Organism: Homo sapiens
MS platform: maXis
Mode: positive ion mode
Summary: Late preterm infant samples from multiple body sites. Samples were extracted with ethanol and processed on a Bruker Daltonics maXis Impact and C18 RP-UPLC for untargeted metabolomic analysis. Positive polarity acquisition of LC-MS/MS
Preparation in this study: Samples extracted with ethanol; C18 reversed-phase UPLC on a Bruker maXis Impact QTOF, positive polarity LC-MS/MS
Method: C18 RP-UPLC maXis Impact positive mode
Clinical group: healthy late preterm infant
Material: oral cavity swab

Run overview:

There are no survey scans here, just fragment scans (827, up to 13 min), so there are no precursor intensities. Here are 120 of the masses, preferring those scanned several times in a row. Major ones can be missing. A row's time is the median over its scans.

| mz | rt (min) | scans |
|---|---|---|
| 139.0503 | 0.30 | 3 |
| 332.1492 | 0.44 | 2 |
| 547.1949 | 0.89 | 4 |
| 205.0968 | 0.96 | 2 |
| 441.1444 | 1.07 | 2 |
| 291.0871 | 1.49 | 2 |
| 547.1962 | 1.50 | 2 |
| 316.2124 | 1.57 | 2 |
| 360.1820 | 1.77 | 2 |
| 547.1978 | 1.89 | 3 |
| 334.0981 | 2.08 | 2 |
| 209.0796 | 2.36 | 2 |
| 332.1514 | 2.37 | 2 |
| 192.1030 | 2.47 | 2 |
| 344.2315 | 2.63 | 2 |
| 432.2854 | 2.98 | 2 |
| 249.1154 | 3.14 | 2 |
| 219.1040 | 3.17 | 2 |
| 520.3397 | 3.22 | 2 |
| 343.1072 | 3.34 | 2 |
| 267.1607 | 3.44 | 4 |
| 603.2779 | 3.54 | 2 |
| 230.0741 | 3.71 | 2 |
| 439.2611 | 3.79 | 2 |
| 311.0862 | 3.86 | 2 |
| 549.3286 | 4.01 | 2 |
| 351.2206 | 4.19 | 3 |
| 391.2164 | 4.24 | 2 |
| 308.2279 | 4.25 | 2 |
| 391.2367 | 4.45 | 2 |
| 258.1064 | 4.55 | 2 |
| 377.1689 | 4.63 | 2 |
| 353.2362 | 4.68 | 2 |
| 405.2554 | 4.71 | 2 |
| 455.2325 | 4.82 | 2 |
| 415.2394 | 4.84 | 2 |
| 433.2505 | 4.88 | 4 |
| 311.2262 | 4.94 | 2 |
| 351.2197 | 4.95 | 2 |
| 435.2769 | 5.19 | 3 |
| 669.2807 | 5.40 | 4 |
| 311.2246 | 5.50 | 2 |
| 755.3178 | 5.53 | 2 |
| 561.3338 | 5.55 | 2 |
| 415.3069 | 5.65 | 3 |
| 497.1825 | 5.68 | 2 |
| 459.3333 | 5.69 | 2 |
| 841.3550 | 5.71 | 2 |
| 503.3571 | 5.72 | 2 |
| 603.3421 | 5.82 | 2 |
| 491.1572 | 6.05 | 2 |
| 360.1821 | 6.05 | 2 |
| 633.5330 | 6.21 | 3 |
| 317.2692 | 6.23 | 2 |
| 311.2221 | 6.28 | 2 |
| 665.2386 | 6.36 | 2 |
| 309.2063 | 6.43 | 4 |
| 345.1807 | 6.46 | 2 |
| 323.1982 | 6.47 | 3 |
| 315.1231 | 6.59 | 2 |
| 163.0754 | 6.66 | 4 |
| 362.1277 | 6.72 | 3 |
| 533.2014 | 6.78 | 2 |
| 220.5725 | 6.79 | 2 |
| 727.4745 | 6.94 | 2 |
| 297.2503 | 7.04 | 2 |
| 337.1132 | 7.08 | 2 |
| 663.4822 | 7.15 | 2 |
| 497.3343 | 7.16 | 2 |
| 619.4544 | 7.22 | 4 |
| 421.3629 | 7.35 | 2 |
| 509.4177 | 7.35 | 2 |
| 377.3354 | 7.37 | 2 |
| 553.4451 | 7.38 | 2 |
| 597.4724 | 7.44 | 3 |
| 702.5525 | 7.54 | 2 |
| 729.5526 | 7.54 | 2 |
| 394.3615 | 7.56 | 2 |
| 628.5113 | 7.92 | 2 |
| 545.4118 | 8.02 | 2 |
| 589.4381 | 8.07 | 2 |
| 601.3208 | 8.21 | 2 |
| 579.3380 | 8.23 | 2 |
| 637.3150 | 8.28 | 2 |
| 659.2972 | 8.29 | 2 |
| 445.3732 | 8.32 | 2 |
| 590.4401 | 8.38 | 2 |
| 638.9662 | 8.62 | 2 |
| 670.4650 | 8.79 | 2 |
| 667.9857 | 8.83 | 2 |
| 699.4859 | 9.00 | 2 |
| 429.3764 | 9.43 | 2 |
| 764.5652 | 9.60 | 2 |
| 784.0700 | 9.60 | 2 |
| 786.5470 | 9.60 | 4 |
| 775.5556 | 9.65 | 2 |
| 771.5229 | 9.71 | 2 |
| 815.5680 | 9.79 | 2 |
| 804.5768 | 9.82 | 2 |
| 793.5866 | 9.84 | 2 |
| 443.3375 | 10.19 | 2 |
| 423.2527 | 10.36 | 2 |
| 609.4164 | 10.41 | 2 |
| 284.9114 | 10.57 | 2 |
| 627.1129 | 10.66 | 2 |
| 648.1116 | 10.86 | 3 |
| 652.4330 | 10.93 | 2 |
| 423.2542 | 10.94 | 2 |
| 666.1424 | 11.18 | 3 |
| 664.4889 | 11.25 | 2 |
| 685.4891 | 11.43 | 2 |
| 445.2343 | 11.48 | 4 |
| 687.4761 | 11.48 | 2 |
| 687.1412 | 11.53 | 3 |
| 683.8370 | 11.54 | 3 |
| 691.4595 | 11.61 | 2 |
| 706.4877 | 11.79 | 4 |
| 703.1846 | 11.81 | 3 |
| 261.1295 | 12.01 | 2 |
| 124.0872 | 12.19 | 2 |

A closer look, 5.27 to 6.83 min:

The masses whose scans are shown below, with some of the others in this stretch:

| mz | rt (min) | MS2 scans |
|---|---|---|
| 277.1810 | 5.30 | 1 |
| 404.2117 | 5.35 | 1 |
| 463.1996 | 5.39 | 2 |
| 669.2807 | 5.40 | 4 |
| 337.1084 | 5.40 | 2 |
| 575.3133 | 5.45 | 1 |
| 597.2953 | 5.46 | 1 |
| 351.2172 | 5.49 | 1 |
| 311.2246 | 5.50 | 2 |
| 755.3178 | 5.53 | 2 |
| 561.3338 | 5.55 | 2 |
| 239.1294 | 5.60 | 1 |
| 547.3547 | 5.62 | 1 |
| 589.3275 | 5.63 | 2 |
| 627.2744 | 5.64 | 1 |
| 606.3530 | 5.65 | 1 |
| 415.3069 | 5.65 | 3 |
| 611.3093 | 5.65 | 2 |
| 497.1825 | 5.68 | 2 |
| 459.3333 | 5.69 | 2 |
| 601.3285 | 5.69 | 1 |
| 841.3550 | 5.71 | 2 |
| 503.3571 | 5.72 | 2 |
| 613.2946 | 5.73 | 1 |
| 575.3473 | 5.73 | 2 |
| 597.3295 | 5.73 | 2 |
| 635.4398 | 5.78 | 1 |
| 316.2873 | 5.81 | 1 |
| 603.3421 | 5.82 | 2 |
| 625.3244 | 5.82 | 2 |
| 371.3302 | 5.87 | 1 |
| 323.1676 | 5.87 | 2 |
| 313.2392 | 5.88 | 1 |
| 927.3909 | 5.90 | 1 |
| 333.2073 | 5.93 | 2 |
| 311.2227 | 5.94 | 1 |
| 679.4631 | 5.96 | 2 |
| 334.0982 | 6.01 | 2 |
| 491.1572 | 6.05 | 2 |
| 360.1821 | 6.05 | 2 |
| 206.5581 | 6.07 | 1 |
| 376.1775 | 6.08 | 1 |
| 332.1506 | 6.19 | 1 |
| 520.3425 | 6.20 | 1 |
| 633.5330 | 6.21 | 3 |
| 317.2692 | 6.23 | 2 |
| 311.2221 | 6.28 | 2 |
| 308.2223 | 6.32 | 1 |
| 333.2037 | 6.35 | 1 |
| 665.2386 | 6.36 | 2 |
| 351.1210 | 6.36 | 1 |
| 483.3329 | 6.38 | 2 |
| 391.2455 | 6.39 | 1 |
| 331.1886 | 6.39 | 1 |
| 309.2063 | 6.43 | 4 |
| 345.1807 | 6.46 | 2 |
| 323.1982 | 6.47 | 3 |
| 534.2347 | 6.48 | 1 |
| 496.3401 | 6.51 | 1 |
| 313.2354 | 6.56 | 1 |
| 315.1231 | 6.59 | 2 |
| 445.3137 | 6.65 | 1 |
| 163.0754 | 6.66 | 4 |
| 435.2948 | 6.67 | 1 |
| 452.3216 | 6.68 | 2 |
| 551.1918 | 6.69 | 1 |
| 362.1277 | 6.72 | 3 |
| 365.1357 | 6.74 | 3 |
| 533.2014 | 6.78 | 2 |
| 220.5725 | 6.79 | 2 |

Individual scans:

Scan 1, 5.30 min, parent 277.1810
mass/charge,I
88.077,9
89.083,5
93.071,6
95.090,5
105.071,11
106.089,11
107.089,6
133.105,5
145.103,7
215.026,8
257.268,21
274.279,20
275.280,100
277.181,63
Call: The ion is C15H26NaO3+. Some main peaks are unassigned, so the spectrum may be mixed.

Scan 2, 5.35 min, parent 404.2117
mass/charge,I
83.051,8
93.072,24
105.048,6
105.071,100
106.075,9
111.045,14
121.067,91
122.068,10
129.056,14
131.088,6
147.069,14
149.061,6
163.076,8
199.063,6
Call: Ion C22H30NO6+, likely [M+NH4]+ of C22H26O6; structure open. Estimated probability 0.93.
Ranked candidates for C22H26O6 [M+NH4]+: Cc1ccc(C2OC3COC(c4ccc(C)cc4)OC3C(C(O)CO)O2)cc1 (0.47) | Cc1ccc(C2OCC(C(O)C(O)C3COC(c4ccc(C)cc4)O3)O2)cc1 (0.09) | Cc1ccccc1C1OC2COC(c3ccccc3C)OC2C(C(O)CO)O1 (0.04) | Cc1ccc(C2OCC(C3OC(c4ccc(C)cc4)OC3C(O)CO)O2)cc1 (0.03) | something else (0.37)
Peaks: 83.051: C5H7O+ | 93.072: C7H9+ | 105.071: C8H9+ | 111.045: C6H7O2+ | 121.067: C8H9O+ | 129.056: C6H9O3+ | 149.061: C9H9O2+ | 163.076: C10H11O2+

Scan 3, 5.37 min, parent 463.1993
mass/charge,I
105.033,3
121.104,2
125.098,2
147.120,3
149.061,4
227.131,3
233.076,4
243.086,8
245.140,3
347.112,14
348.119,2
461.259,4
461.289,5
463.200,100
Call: Tentative composition C22H32NaO9+. This scan alone may not settle the call. Estimated probability 0.70.
Peaks: 105.033: C7H5O+ | 125.098: C8H13O+ | 149.061: C9H9O2+ | 227.131: C12H19O4+ | 245.140: C12H21O5+ | 347.112: C16H20NaO7+ loss of C6H12O2

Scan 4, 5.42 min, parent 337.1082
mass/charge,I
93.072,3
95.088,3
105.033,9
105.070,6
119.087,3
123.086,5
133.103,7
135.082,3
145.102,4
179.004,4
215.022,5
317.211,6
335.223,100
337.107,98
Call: Tentative composition C18H18NaO5+. This scan alone may not settle the call.

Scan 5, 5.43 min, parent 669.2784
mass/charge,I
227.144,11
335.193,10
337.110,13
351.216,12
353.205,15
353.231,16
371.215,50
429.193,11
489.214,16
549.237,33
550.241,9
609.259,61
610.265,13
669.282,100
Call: Ion C30H46NaO15+, likely [M+Na]+ of C30H46O15; structure open. Estimated probability 0.74.
Peaks: 489.214: C24H34NaO9+ loss of C6H12O6 | 669.282: C30H46NaO15+ (precursor)

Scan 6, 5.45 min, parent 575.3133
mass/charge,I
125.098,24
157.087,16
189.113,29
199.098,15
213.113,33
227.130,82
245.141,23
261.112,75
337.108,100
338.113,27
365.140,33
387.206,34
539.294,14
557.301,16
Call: Tentative composition C28H47O12+. This scan alone may not settle the call. Estimated probability 0.62.
Peaks: 125.098: C8H13O+ | 157.087: C8H13O3+ | 189.113: C9H17O4+ | 199.098: C10H15O4+ | 213.113: C11H17O4+ | 227.130: C12H19O4+ | 245.141: C12H21O5+ | 261.112: C15H17O4+ | 387.206: C19H31O8+ loss of C9H16O4 | 557.301: C28H45O11+ loss of H2O

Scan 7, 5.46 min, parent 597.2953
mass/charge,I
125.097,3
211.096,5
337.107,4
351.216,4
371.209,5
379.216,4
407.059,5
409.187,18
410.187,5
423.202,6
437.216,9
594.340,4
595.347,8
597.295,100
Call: Tentative composition C28H46NaO12+.
Peaks: 125.097: C8H13O+ | 337.107: C11H22NaO10+ | 379.216: C21H31O6+ | 597.295: C28H46NaO12+ (precursor)

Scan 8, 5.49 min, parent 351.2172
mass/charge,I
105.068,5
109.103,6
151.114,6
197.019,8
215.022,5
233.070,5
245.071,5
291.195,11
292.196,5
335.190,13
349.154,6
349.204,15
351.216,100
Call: Tentative composition C20H31O5+. This scan alone may not settle the call.

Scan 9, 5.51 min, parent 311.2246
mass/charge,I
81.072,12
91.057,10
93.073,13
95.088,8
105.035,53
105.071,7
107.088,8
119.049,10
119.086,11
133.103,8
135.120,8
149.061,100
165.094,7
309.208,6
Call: The ion is C18H31O4+. This scan alone may not settle the call. Estimated probability 0.97.
Peaks: 81.072: C6H9+ | 105.035: C7H5O+ | 105.071: C8H9+ | 119.049: C8H7O+ | 119.086: C9H11+ loss of C9H20O4 | 133.103: C10H13+ loss of C8H18O4 | 149.061: C9H9O2+

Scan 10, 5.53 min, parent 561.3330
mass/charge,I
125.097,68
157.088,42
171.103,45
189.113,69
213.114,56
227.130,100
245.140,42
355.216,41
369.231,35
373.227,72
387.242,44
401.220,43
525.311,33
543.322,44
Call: Tentative composition C28H49O11+.
Peaks: 125.097: C8H13O+ | 157.088: C8H13O3+ | 171.103: C9H15O3+ | 189.113: C9H17O4+ | 213.114: C11H17O4+ | 227.130: C12H19O4+ | 245.140: C12H21O5+ | 355.216: C19H31O6+ | 369.231: C20H33O6+ loss of C8H16O5 | 373.227: C19H33O7+ loss of C9H16O4 | 387.242: C20H35O7+ loss of C8H14O4 | 401.220: C20H33O8+ loss of C8H16O3 | 525.311: C28H45O9+ loss of 2 H2O | 543.322: C28H47O10+ loss of H2O

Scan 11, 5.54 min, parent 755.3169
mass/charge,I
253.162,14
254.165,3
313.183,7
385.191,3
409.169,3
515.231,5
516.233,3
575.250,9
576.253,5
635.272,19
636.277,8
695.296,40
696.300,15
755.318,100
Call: Tentative composition C34H52NaO17+. Estimated probability 0.67.
Peaks: 253.162: C18H21O+ | 575.250: C28H40NaO11+ loss of C6H12O6 | 755.318: C34H52NaO17+ (precursor)

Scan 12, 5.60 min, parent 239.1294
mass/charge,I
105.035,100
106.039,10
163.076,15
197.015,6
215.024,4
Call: Ion C13H19O4+, likely [M+H]+ of C13H18O4; structure open. Estimated probability 0.99. Likely class: Benzene and substituted derivatives.
Ranked candidates for C13H18O4 [M+H]+: 1-(2-hydroxypropoxy)propan-2-yl benzoate, CC(O)COCC(C)OC(=O)c1ccccc1 (0.12) | 3-(3-hydroxypropoxy)propyl benzoate, O=C(OCCCOCCCO)c1ccccc1 (0.09) | 2-(2-hydroxypropoxy)propyl benzoate, CC(O)COC(C)COC(=O)c1ccccc1 (0.08) | 1-(1-hydroxypropan-2-yloxy)propan-2-yl benzoate, CC(CO)OCC(C)OC(=O)c1ccccc1 (0.05) | 2-(1-hydroxypropan-2-yloxy)propyl benzoate, CC(CO)OC(C)COC(=O)c1ccccc1 (0.04) | something else (0.62)
Peaks: 105.035: C7H5O+ loss of C6H14O3 | 163.076: C10H11O2+ loss of C3H8O2

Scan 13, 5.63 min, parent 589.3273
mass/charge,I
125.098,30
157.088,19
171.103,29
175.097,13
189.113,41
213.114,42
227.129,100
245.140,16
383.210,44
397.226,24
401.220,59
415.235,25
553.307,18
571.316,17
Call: Tentative composition C29H49O12+. Another ion of the same compound would help confirm this. Estimated probability 0.71.
Peaks: 125.098: C8H13O+ | 157.088: C8H13O3+ | 171.103: C9H15O3+ | 175.097: C8H15O4+ | 189.113: C9H17O4+ | 213.114: C11H17O4+ | 227.129: C12H19O4+ | 245.140: C12H21O5+ | 383.210: C20H31O7+ | 397.226: C21H33O7+ loss of C8H16O5 | 401.220: C20H33O8+ loss of C9H16O4 | 415.235: C21H35O8+ loss of C8H14O4 | 553.307: C29H45O10+ loss of 2 H2O | 571.316: C29H47O11+ loss of H2O

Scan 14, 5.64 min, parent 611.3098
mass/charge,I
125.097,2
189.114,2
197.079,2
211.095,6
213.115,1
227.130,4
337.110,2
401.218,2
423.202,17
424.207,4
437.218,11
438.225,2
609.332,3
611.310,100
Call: Tentative composition C29H48NaO12+.
Peaks: 125.097: C8H13O+ | 189.114: C9H17O4+ | 197.079: C8H14NaO4+ | 213.115: C11H17O4+ | 227.130: C12H19O4+ | 611.310: C29H48NaO12+ (precursor)

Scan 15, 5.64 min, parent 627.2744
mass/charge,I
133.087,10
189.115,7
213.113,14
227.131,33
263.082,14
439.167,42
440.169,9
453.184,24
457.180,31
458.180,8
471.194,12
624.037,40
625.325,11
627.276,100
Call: Tentative composition C29H48KO12+. Another ion of the same compound would help confirm this. Estimated probability 0.54.
Peaks: 133.087: C6H13O3+ | 213.113: C11H17O4+ | 227.131: C12H19O4+ | 263.082: C16H16KO+ | 453.184: C21H34KO8+ loss of C8H14O4 | 457.180: C20H34KO9+ loss of C9H14O3 | 627.276: C29H48KO12+ (precursor)

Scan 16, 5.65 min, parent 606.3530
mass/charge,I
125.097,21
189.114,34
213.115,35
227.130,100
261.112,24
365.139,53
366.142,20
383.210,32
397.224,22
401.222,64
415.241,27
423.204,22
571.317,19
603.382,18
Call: Tentative composition C29H52NO12+. Estimated probability 0.78.
Peaks: 125.097: C8H13O+ | 189.114: C9H17O4+ | 261.112: C15H17O4+ | 383.210: C20H31O7+ | 397.224: C21H33O7+ | 401.222: C20H33O8+ | 571.317: C29H47O11+ loss of H2O + NH3

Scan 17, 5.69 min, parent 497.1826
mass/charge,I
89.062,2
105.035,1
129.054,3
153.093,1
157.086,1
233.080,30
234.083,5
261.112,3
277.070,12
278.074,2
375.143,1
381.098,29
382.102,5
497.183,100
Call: Ion C25H30NaO9+, likely [M+Na]+ of C25H30O9; structure open. Estimated probability 0.89. Likely class: Benzene and substituted derivatives.
Peaks: 89.062: C4H9O2+ | 105.035: C7H5O+ | 153.093: C9H13O2+ | 381.098: C19H18NaO7+ loss of C6H12O2 | 497.183: C25H30NaO9+ (precursor)

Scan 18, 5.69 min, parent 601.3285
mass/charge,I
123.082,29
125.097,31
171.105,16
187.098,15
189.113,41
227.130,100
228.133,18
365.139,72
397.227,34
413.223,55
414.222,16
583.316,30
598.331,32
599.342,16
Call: Ion C30H49O12+, likely [M+H]+ of C30H48O12; structure open. This scan alone may not settle the call. Estimated probability 0.75.
Peaks: 123.082: C8H11O+ | 125.097: C8H13O+ | 187.098: C9H15O4+ | 189.113: C9H17O4+ | 227.130: C12H19O4+ | 397.227: C21H33O7+ | 413.223: C21H33O8+ loss of C9H16O4 | 583.316: C30H47O11+ loss of H2O

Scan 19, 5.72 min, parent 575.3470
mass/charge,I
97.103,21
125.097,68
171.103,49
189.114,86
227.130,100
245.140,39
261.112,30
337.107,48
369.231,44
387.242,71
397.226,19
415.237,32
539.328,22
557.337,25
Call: Tentative composition C29H51O11+.
Peaks: 97.103: C7H13+ | 125.097: C8H13O+ | 171.103: C9H15O3+ | 189.114: C9H17O4+ | 227.130: C12H19O4+ | 245.140: C12H21O5+ | 261.112: C15H17O4+ | 369.231: C20H33O6+ | 387.242: C20H35O7+ loss of C9H16O4 | 397.226: C21H33O7+ loss of C8H18O4 | 415.237: C21H35O8+ loss of C8H16O3 | 539.328: C29H47O9+ loss of 2 H2O | 557.337: C29H49O10+ loss of H2O

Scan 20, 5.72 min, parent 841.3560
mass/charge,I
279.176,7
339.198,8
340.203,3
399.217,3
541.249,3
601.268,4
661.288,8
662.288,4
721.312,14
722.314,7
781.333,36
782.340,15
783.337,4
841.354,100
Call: Mass differences fit C2H4O2 to 781.333, C6H12O6 to 661.288. Formula: undetermined. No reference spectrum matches.

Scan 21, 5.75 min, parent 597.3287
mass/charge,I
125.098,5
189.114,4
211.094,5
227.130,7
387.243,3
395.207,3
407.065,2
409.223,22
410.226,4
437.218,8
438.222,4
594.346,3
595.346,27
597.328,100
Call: The ion is C29H50NaO11+. Estimated probability 0.96. Likely class: Glycerolipids. This scan alone may not settle the call.
Peaks: 125.098: C8H13O+ | 189.114: C9H17O4+ | 211.094: C9H16NaO4+ | 227.130: C12H19O4+ | 437.218: C21H34NaO8+ loss of C8H16O3 | 597.328: C29H50NaO11+ (precursor)

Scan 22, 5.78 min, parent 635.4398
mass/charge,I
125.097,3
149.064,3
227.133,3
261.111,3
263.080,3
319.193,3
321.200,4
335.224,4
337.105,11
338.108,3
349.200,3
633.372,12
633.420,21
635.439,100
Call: Formula: undetermined. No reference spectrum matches.

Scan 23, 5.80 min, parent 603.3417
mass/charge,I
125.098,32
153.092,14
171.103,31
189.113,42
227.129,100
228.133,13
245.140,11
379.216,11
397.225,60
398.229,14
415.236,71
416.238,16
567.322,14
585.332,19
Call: Tentative composition C30H51O12+.
Peaks: 125.098: C8H13O+ | 153.092: C9H13O2+ | 171.103: C9H15O3+ | 189.113: C9H17O4+ | 227.129: C12H19O4+ | 245.140: C12H21O5+ | 379.216: C21H31O6+ | 397.225: C21H33O7+ | 415.236: C21H35O8+ loss of C9H16O4 | 567.322: C30H47O10+ loss of 2 H2O | 585.332: C30H49O11+ loss of H2O

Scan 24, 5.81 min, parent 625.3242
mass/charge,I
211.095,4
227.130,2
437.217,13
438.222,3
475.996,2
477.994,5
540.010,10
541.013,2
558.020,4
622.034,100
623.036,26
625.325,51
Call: Tentative composition C30H50NaO12+. This scan alone may not settle the call. Some main peaks are unassigned, so the spectrum may be mixed.

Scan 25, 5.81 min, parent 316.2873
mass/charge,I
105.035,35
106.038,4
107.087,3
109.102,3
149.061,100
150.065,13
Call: Tentative composition C18H38NO3+.

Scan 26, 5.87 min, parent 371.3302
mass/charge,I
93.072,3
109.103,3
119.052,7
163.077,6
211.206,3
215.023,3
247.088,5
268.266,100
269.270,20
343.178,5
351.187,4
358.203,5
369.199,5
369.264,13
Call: Tentative composition C21H43N2O3+. Estimated probability 0.83.
Peaks: 163.077: C10H11O2+ | 268.266: C17H34NO+ loss of C4H9NO2

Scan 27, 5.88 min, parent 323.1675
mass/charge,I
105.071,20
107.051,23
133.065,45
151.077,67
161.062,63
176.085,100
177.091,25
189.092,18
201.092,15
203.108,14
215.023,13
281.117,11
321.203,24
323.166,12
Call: Tentative composition C21H23O3+. This scan alone may not settle the call. Estimated probability 0.85.
Peaks: 105.071: C8H9+ | 107.051: C7H7O+ | 133.065: C9H9O+ loss of C12H14O2 | 151.077: C9H11O2+ loss of C12H12O | 189.092: C12H13O2+ loss of C9H10O | 201.092: C13H13O2+ loss of C8H10O | 203.108: C13H15O2+ loss of C8H8O | 281.117: C18H17O3+ loss of C3H6 | 323.166: C21H23O3+ (precursor)

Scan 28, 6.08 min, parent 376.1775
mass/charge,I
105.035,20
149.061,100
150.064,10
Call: C20H22O6, seen as [M+NH4]+; assigned to Triethylene glycol dibenzoate, O=C(OCCOCCOCCOC(=O)c1ccccc1)c1ccccc1. Estimated probability 0.97. Likely class: Benzene and substituted derivatives.
Ranked candidates for C20H22O6 [M+NH4]+: Triethylene glycol dibenzoate, O=C(OCCOCCOCCOC(=O)c1ccccc1)c1ccccc1 (0.97) | something else (0.03)
Peaks: 105.035: C7H5O+ benzoyl | 149.061: C9H9O2+ (*CCOC(=O)c1ccccc1)

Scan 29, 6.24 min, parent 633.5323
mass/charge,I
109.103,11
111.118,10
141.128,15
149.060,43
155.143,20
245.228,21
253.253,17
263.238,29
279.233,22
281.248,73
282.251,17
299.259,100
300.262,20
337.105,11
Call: The ion is C36H73O8+. Estimated probability 0.99. Likely class: Fatty Acyls.
Peaks: 109.103: C8H13+ | 111.118: C8H15+ | 141.128: C9H17O+ | 149.060: C9H9O2+ | 155.143: C10H19O+ | 245.228: C18H29+ | 253.253: C17H33O+ | 263.238: C18H31O+ | 279.233: C18H31O2+ | 281.248: C18H33O2+ | 299.259: C18H35O3+

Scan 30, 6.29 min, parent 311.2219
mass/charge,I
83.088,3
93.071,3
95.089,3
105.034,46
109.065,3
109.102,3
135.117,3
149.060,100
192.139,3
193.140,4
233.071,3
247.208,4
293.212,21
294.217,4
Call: The ion is C18H31O4+. Estimated probability 0.90.
Peaks: 105.034: C7H5O+ | 149.060: C9H9O2+ | 247.208: C17H27O+ loss of CH2O2 + H2O | 293.212: C18H29O3+ loss of H2O

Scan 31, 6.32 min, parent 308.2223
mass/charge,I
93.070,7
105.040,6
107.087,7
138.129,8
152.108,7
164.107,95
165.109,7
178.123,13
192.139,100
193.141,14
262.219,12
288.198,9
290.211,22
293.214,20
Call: The ion is C18H30NO3+. Estimated probability 1.00.
Peaks: 93.070: C7H9+ | 107.087: C8H11+ | 138.129: C9H16N+ loss of C9H14O3 | 152.108: C9H14NO+ loss of C9H16O2 | 164.107: C10H14NO+ loss of C8H16O2 | 178.123: C11H16NO+ loss of C7H14O2 | 192.139: C12H18NO+ loss of C6H12O2 | 262.219: C17H28NO+ loss of CH2O2 | 290.211: C18H28NO2+ loss of H2O

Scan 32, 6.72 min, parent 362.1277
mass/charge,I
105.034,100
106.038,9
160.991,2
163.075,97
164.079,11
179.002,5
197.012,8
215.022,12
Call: Candidate ion formulas, none certain: C17H21N3O4P+, score 0.10. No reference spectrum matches.

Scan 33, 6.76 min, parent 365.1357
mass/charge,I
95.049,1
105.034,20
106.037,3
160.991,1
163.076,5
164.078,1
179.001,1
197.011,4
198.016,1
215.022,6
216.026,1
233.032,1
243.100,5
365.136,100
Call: Tentatively Di(propylene glycol) dibenzoate, CC(COCC(C)OC(=O)c1ccccc1)OC(=O)c1ccccc1 (C20H22O5, [M+Na]+). Estimated probability 0.55. Likely class: Benzene and substituted derivatives.
Ranked candidates for C20H22O5 [M+Na]+: Di(propylene glycol) dibenzoate, CC(COCC(C)OC(=O)c1ccccc1)OC(=O)c1ccccc1 (0.55) | 2-(2-benzoyloxypropoxy)propyl benzoate, CC(COC(=O)c1ccccc1)OCC(C)OC(=O)c1ccccc1 (0.16) | 2-(1-benzoyloxypropan-2-yloxy)propyl benzoate, CC(COC(=O)c1ccccc1)OC(C)COC(=O)c1ccccc1 (0.07) | something else (0.22)
Peaks: 95.049: C6H7O+ | 105.034: C7H5O+ | 163.076: C10H11O2+ | 365.136: C20H22NaO5+ (precursor)

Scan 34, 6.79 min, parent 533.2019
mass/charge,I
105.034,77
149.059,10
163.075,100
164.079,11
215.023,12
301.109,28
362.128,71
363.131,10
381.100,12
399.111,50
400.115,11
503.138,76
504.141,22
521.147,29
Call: Tentative composition C26H26FN8O4+. The call may need more than this one scan. Estimated probability 0.75.
Ranked candidates for C26H25FN8O4 [M+H]+: C#CCN(Cc1cc2c(=O)[nH]c(C)nc2cc1C)c1ccc(C(=O)NC(CCc2nn[nH]n2)C(=O)O)c(F)c1 (0.50) | something else (0.50)

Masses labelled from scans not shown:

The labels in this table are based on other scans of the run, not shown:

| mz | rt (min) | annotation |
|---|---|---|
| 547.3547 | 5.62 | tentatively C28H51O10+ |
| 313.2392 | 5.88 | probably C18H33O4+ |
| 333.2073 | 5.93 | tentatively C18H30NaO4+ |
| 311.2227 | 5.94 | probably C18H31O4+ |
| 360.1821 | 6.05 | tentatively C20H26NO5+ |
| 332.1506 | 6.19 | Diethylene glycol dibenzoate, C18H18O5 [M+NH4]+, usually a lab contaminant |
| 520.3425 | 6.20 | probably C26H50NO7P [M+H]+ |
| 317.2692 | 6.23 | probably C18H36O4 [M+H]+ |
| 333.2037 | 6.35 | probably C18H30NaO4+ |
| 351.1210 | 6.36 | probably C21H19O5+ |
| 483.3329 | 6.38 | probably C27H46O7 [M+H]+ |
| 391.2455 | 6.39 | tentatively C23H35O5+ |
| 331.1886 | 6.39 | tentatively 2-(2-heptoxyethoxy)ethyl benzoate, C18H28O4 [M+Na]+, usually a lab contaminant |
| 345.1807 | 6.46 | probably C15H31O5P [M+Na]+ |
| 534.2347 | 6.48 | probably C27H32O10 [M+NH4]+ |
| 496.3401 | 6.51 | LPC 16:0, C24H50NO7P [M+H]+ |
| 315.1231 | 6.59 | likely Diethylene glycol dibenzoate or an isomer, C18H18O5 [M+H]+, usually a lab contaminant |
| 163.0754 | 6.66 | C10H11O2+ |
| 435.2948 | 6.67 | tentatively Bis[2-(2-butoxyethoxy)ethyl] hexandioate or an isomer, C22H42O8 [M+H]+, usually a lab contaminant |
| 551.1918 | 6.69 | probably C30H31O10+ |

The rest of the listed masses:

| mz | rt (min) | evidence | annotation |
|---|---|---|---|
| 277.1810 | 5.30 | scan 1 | probably C15H26NaO3+ (the spectrum may be mixed) |
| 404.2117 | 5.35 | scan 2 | probably C22H26O6 [M+NH4]+ |
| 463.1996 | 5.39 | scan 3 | tentatively C22H32NaO9+ |
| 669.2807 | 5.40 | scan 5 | probably C30H46O15 [M+Na]+ |
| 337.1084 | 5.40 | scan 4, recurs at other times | tentatively C18H18NaO5+ (perhaps background, or a peak's tail) |
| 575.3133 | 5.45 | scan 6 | tentatively C28H47O12+ |
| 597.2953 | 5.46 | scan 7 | tentatively C28H46NaO12+ |
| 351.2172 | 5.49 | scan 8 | tentatively C20H31O5+ |
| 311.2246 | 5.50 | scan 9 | probably C18H31O4+ |
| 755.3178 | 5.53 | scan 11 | tentatively C34H52NaO17+ |
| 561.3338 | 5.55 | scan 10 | tentatively C28H49O11+ |
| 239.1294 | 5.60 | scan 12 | probably C13H18O4 [M+H]+ |
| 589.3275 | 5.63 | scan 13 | tentatively C29H49O12+ |
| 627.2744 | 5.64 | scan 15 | tentatively C29H48KO12+ |
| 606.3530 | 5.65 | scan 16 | tentatively C29H52NO12+ |
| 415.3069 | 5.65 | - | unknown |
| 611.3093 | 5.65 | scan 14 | tentatively C29H48NaO12+ |
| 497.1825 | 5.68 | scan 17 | probably C25H30O9 [M+Na]+ |
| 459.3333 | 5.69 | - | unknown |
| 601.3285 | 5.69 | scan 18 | probably C30H48O12 [M+H]+ |
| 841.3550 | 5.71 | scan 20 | unknown |
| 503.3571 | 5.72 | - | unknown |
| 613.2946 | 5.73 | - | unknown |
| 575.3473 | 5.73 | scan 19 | tentatively C29H51O11+ |
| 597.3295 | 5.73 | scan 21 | probably C29H50NaO11+ |
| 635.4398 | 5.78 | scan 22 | unknown |
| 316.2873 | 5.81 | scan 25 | tentatively C18H38NO3+ |
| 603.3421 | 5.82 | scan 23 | tentatively C30H51O12+ |
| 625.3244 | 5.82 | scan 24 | tentatively C30H50NaO12+ (the spectrum may be mixed) |
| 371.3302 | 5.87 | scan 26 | tentatively C21H43N2O3+ |
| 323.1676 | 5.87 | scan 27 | tentatively C21H23O3+ |
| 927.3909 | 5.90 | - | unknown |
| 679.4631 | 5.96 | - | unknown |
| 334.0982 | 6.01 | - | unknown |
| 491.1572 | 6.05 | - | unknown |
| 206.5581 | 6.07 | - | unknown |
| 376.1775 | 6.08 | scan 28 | Triethylene glycol dibenzoate, C20H22O6 [M+NH4]+, usually a lab contaminant |
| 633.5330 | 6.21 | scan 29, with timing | probably [2M+H]+ of the molecule that gives 317.2692 (C18H36O4) |
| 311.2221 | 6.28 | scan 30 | C18H31O4+ |
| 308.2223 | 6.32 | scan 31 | C18H30NO3+ |
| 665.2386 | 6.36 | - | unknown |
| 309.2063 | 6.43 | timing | probably [M+H]+ of the molecule that gives 331.1886 (tentatively 2-(2-heptoxyethoxy)ethyl benzoate), usually a lab contaminant |
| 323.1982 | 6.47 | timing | probably [M+H]+ of the molecule that gives 345.1807 (C15H31O5P) |
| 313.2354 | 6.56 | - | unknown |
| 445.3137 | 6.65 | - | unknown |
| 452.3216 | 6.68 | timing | probably [M+NH4]+ of the molecule that gives 435.2948 (tentatively Bis[2-(2-butoxyethoxy)ethyl] hexandioate or an isomer), usually a lab contaminant |
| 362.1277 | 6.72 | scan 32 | unknown |
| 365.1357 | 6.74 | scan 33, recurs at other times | tentatively Di(propylene glycol) dibenzoate, C20H22O5 [M+Na]+, usually a lab contaminant (perhaps background, or a peak's tail) |
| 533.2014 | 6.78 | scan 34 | tentatively C26H26FN8O4+ |
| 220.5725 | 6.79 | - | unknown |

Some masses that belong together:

- At 6.23 min, 2 masses probably come from one molecule, C18H36O4: 317.2692 [M+H]+ and 633.5330 [2M+H]+.
- At 6.39 min, 2 masses probably come from one molecule, tentatively 2-(2-heptoxyethoxy)ethyl benzoate (C18H28O4), usually a lab contaminant: 331.1886 [M+Na]+ and 309.2063 [M+H]+.
- At 6.46 min, 2 masses probably come from one molecule, C15H31O5P: 345.1807 [M+Na]+ and 323.1982 [M+H]+.
- At 6.67 min, 2 masses probably come from one molecule, tentatively Bis[2-(2-butoxyethoxy)ethyl] hexandioate or an isomer (C22H42O8), usually a lab contaminant: 435.2948 [M+H]+ and 452.3216 [M+NH4]+.